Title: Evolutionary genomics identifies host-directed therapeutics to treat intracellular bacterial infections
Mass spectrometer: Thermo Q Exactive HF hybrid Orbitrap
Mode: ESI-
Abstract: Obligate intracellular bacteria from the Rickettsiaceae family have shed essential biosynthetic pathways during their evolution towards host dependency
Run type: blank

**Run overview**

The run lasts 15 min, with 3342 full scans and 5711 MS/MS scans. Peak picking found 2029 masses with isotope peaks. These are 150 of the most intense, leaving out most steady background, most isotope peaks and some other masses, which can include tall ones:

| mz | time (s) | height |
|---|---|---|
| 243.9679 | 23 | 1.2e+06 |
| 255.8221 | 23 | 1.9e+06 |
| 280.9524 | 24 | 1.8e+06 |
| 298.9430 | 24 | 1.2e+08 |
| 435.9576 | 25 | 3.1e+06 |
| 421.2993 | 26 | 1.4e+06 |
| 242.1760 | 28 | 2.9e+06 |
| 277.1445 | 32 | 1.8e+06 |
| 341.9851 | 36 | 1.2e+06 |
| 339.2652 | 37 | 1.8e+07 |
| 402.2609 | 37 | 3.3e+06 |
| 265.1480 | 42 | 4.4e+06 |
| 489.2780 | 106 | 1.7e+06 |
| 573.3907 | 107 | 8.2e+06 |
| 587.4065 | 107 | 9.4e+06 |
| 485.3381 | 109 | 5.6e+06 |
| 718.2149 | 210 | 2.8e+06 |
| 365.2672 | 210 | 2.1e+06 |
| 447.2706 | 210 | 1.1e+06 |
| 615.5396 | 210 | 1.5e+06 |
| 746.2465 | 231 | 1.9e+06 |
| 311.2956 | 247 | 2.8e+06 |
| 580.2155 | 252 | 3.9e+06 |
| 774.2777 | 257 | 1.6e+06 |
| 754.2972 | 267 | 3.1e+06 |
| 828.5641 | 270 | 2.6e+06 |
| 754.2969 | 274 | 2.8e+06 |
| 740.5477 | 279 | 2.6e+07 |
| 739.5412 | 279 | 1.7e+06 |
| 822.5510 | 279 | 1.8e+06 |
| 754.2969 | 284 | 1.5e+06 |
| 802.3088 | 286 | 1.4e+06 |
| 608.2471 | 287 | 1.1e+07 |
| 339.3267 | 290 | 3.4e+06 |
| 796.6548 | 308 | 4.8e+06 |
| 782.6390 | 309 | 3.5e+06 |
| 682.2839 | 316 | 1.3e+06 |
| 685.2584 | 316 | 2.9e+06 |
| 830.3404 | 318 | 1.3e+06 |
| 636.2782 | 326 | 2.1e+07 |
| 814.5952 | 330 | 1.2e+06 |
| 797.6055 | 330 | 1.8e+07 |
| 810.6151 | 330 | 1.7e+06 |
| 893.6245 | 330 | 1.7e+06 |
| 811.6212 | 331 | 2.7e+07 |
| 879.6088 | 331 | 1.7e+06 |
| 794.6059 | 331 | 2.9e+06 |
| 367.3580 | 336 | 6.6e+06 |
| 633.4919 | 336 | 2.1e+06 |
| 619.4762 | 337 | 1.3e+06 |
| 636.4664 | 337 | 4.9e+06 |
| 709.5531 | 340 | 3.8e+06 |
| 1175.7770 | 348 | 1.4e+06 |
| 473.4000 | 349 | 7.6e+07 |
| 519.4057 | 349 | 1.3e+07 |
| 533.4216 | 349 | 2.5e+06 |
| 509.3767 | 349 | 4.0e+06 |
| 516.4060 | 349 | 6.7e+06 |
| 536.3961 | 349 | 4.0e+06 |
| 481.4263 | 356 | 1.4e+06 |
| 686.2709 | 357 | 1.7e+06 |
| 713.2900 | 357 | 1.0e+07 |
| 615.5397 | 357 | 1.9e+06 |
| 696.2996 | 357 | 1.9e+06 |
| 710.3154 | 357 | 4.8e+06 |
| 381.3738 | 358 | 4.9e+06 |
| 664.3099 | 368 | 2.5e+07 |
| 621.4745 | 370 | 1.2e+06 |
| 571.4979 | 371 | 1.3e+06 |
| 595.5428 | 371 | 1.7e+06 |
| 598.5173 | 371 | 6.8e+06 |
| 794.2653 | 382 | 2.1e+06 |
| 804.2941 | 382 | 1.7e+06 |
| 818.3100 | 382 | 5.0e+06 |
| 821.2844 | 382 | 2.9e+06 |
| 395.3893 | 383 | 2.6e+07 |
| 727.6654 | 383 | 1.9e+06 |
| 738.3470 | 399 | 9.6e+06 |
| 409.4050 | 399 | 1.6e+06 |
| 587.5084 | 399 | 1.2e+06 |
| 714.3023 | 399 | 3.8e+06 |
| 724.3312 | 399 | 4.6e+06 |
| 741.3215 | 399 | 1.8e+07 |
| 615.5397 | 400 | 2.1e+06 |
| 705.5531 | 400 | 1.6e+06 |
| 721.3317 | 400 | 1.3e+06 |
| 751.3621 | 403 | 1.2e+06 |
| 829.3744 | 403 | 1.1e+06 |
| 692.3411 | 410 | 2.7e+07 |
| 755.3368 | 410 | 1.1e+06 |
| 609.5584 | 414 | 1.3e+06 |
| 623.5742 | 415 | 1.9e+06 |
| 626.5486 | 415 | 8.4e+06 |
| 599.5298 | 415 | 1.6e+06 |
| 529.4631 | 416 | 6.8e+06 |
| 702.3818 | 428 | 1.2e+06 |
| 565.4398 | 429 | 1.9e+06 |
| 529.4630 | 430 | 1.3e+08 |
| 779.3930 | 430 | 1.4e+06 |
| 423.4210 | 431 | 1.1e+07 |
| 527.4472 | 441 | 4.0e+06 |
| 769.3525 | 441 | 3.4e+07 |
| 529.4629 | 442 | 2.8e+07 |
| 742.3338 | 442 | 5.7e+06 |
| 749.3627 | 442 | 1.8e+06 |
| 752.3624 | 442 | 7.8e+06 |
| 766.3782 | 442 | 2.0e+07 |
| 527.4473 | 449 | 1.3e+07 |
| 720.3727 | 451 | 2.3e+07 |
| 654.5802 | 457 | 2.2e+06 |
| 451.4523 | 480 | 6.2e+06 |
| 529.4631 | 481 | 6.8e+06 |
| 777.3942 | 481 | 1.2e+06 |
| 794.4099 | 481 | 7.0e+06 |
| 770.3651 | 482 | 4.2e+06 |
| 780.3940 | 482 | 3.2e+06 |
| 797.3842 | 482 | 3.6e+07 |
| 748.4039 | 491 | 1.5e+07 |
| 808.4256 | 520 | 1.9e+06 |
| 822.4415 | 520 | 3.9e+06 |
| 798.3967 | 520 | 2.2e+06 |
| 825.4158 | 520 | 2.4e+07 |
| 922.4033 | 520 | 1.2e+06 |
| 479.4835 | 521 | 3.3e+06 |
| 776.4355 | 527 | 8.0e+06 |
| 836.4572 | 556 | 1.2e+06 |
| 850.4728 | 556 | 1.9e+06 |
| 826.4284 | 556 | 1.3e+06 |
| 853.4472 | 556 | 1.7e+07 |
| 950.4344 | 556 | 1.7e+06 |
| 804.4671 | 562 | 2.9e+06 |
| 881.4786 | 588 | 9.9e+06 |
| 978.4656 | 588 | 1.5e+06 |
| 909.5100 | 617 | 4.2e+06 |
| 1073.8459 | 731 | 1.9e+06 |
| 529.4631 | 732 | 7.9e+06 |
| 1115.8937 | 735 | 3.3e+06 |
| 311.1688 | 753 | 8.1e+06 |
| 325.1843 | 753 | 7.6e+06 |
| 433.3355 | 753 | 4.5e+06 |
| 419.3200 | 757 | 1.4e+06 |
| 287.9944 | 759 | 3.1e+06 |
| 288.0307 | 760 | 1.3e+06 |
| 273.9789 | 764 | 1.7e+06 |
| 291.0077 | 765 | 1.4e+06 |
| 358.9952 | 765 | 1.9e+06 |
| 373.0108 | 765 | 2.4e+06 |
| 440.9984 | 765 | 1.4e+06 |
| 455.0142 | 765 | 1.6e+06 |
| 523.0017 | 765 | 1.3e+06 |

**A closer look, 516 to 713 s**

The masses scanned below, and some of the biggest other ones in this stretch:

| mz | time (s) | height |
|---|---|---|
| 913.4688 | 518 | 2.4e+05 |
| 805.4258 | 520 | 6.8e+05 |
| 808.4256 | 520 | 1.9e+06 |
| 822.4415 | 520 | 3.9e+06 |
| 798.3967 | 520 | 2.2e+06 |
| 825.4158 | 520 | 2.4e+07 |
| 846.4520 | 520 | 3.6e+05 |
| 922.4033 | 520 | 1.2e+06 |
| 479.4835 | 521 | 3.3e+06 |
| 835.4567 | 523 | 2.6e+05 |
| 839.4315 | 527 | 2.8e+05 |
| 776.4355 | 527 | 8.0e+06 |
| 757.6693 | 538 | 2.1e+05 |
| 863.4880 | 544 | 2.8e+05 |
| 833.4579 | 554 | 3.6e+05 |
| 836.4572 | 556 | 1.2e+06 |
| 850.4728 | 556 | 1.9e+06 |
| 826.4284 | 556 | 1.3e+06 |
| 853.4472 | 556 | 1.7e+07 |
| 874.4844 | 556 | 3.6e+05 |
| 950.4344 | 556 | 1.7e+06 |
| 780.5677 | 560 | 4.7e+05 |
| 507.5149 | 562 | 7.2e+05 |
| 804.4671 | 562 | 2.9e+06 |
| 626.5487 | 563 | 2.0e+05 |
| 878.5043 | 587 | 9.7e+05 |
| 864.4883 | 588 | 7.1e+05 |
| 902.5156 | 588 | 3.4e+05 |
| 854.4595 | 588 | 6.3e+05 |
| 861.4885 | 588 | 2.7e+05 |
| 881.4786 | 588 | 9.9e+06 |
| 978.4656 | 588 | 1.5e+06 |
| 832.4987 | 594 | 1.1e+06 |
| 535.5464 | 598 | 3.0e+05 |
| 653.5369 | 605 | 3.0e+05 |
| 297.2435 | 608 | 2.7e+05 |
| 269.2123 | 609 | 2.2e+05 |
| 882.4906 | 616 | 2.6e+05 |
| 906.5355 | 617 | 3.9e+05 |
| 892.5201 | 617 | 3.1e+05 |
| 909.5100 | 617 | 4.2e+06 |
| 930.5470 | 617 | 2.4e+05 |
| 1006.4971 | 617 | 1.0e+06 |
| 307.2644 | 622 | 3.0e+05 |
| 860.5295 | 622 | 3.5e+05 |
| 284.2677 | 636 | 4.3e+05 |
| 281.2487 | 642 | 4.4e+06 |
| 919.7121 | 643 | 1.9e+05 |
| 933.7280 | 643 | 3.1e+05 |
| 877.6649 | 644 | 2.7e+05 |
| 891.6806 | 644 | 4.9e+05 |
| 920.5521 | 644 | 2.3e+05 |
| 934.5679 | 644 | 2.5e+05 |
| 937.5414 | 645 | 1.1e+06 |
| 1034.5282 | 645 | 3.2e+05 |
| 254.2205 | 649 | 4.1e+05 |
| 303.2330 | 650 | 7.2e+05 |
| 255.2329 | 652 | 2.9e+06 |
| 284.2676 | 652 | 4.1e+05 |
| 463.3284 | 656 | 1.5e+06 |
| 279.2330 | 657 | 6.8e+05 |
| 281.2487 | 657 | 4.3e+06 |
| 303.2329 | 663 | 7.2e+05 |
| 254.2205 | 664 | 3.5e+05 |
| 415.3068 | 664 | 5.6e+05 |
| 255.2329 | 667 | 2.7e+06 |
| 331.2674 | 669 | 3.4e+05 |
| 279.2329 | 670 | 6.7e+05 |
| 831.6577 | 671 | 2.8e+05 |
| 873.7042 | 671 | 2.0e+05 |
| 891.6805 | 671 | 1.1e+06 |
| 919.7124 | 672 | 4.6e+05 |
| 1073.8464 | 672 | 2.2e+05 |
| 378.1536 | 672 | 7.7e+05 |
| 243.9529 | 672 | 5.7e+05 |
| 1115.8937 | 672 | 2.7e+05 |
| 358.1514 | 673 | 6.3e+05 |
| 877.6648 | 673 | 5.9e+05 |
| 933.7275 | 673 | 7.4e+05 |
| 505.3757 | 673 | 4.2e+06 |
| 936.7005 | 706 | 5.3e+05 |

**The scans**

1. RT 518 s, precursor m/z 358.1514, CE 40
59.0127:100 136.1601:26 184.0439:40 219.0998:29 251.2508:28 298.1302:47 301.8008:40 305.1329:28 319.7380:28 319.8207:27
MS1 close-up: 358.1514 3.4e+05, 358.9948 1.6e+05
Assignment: Best ion formula, uncertain: C16H24NO8-. Some main peaks are unassigned, so the spectrum may be mixed.

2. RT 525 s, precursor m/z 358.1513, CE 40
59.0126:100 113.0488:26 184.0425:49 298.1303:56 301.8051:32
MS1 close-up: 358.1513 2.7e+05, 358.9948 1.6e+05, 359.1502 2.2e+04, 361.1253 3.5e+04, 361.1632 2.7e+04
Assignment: Best ion formula, uncertain: C16H24NO8-.

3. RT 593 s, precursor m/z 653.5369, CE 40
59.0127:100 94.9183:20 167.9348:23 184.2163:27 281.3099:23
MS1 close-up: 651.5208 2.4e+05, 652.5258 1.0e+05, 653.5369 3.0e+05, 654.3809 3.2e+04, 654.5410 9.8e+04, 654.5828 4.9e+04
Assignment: Best ion formula, uncertain: C39H73O7-. This scan alone may not settle the call.

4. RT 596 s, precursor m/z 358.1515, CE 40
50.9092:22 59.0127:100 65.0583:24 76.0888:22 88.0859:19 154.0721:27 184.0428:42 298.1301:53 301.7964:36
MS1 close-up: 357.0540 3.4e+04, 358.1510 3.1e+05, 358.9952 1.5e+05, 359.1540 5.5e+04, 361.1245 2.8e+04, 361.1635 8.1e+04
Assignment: Best ion formula, uncertain: C16H24NO8-.

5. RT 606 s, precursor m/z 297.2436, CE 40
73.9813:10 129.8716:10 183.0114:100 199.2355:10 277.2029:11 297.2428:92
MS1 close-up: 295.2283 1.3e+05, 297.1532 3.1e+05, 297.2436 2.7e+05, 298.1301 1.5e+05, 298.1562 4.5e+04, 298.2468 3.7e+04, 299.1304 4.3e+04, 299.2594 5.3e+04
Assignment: Best ion formula, uncertain: C18H33O3-. The spectrum may be mixed.

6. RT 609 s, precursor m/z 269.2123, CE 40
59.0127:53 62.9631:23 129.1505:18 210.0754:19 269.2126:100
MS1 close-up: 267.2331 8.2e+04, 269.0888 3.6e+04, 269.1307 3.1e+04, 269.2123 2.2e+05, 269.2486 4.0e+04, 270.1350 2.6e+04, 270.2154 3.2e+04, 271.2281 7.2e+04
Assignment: Best ion formula, uncertain: C16H29O3-.

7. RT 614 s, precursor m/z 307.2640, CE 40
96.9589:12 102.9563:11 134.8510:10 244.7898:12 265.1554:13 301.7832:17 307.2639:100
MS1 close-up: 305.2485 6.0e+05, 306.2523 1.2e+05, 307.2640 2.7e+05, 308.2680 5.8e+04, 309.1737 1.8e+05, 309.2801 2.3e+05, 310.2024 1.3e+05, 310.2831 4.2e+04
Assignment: Best ion formula, uncertain: C20H35O2-.

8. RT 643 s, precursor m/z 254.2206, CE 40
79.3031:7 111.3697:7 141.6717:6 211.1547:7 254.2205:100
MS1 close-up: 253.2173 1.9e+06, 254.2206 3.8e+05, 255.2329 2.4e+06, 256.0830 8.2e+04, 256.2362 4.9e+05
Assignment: Best ion formula, uncertain: C16H29O2-. What was isolated is the M+1 isotope of that ion.

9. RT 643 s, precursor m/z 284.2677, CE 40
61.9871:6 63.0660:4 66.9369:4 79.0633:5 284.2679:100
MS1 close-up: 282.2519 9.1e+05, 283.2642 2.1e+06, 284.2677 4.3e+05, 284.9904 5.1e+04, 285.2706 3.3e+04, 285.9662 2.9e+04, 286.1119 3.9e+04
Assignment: Composition C18H35O2-; not identified further. What was isolated is the M+1 isotope of that ion.

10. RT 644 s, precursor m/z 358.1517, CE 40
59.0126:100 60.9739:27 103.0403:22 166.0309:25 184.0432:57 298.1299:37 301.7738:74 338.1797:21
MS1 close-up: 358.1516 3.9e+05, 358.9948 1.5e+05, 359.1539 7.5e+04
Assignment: Best ion formula, uncertain: C16H24NO8-.

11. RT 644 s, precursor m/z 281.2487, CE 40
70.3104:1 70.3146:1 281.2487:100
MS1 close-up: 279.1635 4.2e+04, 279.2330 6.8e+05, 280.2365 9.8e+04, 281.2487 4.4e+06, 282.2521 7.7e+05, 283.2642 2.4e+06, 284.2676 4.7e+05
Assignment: Best ion formula, uncertain: C18H33O2-. This scan alone may not settle the call.

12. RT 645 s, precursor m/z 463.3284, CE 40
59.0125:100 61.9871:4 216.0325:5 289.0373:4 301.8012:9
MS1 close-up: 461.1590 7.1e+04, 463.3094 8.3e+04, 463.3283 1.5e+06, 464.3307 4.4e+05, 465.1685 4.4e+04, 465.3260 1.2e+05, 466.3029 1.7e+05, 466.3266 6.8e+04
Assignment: Best ion formula, uncertain: C24H47O8-. This scan alone may not settle the call.

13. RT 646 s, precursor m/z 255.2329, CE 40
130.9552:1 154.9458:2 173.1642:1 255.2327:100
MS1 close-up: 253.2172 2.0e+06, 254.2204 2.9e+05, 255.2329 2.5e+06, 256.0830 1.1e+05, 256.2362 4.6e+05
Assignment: Best ion formula, uncertain: C16H31O2-.

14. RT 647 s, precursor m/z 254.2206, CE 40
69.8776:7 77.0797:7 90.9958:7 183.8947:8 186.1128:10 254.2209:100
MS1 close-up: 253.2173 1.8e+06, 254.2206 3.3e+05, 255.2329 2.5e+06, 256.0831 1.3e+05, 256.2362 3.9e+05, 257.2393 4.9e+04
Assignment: Best ion formula, uncertain: C16H29O2-. What was isolated is the M+1 isotope of that ion.

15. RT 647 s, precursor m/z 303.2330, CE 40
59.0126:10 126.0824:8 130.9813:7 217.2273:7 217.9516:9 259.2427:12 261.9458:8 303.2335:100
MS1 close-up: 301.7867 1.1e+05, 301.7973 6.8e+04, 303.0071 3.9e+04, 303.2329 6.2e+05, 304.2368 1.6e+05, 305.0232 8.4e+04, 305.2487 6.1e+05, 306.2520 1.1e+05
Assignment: Best ion formula, uncertain: C20H31O2-.

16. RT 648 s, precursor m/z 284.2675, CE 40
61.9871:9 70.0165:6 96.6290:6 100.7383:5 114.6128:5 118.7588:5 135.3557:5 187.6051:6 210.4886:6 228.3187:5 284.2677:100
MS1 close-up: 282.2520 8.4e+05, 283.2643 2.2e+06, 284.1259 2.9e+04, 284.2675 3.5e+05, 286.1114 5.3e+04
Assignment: Best ion formula, uncertain: C18H35O2-. What was isolated is the M+1 isotope of that ion.

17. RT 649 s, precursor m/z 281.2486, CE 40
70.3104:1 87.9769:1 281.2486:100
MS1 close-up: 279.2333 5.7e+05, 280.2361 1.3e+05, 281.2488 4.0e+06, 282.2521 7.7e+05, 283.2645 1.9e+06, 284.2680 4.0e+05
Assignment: Best ion formula, uncertain: C18H33O2-. This scan alone may not settle the call.

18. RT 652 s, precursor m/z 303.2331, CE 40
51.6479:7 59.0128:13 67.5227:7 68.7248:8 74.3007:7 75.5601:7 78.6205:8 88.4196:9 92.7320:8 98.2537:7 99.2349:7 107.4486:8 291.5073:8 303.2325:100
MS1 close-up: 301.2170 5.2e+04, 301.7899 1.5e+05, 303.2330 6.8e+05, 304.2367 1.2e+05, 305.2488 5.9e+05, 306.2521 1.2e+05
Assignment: Composition C20H31O2-; not identified further. This scan alone may not settle the call.

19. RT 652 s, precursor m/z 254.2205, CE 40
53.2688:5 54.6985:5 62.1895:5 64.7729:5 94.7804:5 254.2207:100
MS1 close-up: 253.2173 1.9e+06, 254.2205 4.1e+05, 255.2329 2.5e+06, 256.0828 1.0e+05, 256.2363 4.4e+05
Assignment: Best ion formula, uncertain: C16H29O2-. What was isolated is the M+1 isotope of that ion.

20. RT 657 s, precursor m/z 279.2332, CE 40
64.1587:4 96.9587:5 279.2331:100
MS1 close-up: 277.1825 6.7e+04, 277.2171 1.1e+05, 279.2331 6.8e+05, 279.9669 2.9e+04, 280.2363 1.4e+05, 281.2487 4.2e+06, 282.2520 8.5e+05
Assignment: Best ion formula, uncertain: C18H31O2-. This scan alone may not settle the call.

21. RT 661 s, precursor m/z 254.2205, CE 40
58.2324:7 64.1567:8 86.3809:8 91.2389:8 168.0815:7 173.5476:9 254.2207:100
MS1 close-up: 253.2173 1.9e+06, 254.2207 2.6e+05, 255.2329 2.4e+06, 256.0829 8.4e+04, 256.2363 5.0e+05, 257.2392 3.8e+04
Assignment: Best ion formula, uncertain: C16H29O2-. What was isolated is the M+1 isotope of that ion.

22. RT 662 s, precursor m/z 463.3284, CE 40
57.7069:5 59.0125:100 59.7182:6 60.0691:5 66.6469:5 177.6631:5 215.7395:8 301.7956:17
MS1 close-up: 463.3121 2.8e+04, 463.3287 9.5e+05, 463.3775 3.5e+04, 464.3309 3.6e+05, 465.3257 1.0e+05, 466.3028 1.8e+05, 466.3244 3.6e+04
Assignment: Best ion formula, uncertain: C24H47O8-. This scan alone may not settle the call.

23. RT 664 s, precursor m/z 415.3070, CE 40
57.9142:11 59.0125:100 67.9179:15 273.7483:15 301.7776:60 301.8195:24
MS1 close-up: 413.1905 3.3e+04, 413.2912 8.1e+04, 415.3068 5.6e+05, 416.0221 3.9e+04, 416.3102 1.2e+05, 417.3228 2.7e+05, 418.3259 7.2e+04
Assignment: Best ion formula, uncertain: C23H43O6-. This scan alone may not settle the call. Some main peaks are unassigned, so the spectrum may be mixed.

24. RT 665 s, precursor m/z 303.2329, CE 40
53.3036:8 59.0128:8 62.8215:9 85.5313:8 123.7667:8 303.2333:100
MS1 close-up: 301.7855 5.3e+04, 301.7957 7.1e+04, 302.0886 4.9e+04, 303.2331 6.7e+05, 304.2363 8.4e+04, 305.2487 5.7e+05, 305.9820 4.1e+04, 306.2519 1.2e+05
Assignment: Composition C20H31O2-; not identified further. This scan alone may not settle the call.

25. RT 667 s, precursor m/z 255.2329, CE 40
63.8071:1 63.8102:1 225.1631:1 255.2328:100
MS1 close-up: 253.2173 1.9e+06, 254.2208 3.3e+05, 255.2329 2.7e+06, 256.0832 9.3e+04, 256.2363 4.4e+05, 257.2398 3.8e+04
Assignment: Best ion formula, uncertain: C16H31O2-. This scan alone may not settle the call.

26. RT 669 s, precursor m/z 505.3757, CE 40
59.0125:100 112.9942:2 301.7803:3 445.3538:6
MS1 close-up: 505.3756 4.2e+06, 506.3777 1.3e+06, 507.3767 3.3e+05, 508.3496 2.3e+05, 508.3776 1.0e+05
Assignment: Tentative formulas, best first: C28H49N4O4-, score 0.49. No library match.

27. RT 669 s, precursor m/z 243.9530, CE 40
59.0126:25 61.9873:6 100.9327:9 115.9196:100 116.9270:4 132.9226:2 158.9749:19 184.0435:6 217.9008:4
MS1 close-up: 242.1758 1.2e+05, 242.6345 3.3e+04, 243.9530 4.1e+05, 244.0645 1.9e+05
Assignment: Likely inorganic or metal-containing ion.

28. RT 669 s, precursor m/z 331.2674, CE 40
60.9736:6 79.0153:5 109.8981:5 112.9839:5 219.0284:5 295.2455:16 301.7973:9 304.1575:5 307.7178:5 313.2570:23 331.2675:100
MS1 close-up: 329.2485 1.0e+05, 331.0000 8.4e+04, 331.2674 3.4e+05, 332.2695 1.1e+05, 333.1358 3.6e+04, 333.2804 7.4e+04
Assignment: Losses from the precursor: H2O to 313.2570, 2 H2O to 295.2455. No formula scored well. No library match.

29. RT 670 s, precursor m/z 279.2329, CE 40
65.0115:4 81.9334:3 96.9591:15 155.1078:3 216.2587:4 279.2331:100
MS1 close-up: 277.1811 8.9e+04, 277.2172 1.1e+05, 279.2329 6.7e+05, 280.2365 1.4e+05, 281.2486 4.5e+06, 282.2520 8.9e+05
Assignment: Best ion formula, uncertain: C18H31O2-.

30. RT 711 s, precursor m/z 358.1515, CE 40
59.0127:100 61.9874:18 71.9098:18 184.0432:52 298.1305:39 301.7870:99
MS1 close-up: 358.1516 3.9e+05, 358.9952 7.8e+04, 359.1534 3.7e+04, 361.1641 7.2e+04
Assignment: Best ion formula, uncertain: C16H24NO8-.

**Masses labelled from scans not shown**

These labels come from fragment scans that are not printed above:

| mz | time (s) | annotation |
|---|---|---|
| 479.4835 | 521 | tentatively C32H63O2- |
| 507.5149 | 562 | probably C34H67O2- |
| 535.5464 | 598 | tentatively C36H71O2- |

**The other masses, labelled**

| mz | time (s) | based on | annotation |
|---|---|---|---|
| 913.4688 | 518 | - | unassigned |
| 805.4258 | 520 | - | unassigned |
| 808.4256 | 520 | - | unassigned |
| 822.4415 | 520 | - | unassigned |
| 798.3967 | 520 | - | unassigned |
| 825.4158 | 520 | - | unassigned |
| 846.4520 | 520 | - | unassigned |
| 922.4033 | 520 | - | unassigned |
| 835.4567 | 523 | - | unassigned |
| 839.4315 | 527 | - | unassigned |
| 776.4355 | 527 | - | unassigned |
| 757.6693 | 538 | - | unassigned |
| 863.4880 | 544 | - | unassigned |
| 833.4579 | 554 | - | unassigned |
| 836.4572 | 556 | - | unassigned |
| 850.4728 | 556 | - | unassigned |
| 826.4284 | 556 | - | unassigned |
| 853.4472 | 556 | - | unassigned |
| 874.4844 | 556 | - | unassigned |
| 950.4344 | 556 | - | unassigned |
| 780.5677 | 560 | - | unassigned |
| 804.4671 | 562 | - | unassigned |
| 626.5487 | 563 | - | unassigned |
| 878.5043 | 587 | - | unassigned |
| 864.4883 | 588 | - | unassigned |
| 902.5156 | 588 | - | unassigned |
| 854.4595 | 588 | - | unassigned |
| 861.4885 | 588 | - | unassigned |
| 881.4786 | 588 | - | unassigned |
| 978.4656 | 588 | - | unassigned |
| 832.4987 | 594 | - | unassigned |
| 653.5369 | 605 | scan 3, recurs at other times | tentatively C39H73O7- (perhaps background, or a peak's tail) |
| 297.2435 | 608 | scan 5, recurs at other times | tentatively C18H33O3- (the spectrum may be mixed) (perhaps background, or a peak's tail) |
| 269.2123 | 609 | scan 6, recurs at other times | tentatively C16H29O3- (perhaps background, or a peak's tail) |
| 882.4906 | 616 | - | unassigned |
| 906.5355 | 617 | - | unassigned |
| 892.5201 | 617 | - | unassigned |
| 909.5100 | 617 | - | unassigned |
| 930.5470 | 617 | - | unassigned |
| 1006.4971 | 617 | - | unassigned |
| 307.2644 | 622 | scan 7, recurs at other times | tentatively C20H35O2- (perhaps background, or a peak's tail) |
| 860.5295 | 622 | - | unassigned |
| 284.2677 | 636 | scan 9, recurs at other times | perhaps an isotope peak of C18H35O2- (perhaps background, or a peak's tail) |
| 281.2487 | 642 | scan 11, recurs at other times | tentatively C18H33O2- (perhaps background, or a peak's tail) |
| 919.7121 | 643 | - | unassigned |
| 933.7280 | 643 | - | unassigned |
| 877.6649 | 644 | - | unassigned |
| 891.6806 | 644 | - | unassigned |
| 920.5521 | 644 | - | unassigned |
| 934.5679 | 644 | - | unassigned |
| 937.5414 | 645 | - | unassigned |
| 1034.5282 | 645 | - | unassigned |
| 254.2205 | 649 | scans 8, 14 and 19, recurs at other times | perhaps an isotope peak of C16H29O2- (perhaps background, or a peak's tail) |
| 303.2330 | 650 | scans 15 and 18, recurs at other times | tentatively C20H31O2- (perhaps background, or a peak's tail) |
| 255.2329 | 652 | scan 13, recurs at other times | tentatively C16H31O2- (perhaps background, or a peak's tail) |
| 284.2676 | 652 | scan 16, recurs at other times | perhaps an isotope peak of C18H35O2- (perhaps background, or a peak's tail) |
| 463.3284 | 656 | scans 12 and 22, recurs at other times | tentatively C24H47O8- (perhaps background, or a peak's tail) |
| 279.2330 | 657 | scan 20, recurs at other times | tentatively C18H31O2- (perhaps background, or a peak's tail) |
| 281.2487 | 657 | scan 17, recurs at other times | tentatively C18H33O2- (perhaps background, or a peak's tail) |
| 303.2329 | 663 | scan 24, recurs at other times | probably C20H31O2- (perhaps background, or a peak's tail) |
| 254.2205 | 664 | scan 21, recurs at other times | perhaps an isotope peak of C16H29O2- (perhaps background, or a peak's tail) |
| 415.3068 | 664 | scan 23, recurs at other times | tentatively C23H43O6- (the spectrum may be mixed) (perhaps background, or a peak's tail) |
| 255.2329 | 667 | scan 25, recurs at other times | tentatively C16H31O2- (perhaps background, or a peak's tail) |
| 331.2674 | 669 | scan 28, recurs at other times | unassigned (perhaps background, or a peak's tail) |
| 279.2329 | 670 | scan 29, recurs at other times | tentatively C18H31O2- (perhaps background, or a peak's tail) |
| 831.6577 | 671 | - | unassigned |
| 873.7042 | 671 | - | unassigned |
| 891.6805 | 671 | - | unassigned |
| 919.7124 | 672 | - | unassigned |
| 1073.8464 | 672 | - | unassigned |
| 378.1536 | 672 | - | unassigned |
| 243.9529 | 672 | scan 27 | probably an inorganic or metal-containing ion |
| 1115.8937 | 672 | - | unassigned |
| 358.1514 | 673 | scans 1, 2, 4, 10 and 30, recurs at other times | tentatively C16H24NO8- (the spectrum may be mixed) (perhaps background, or a peak's tail) |
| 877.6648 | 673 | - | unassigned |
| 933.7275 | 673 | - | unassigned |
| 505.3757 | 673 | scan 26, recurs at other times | unassigned (perhaps background, or a peak's tail) |
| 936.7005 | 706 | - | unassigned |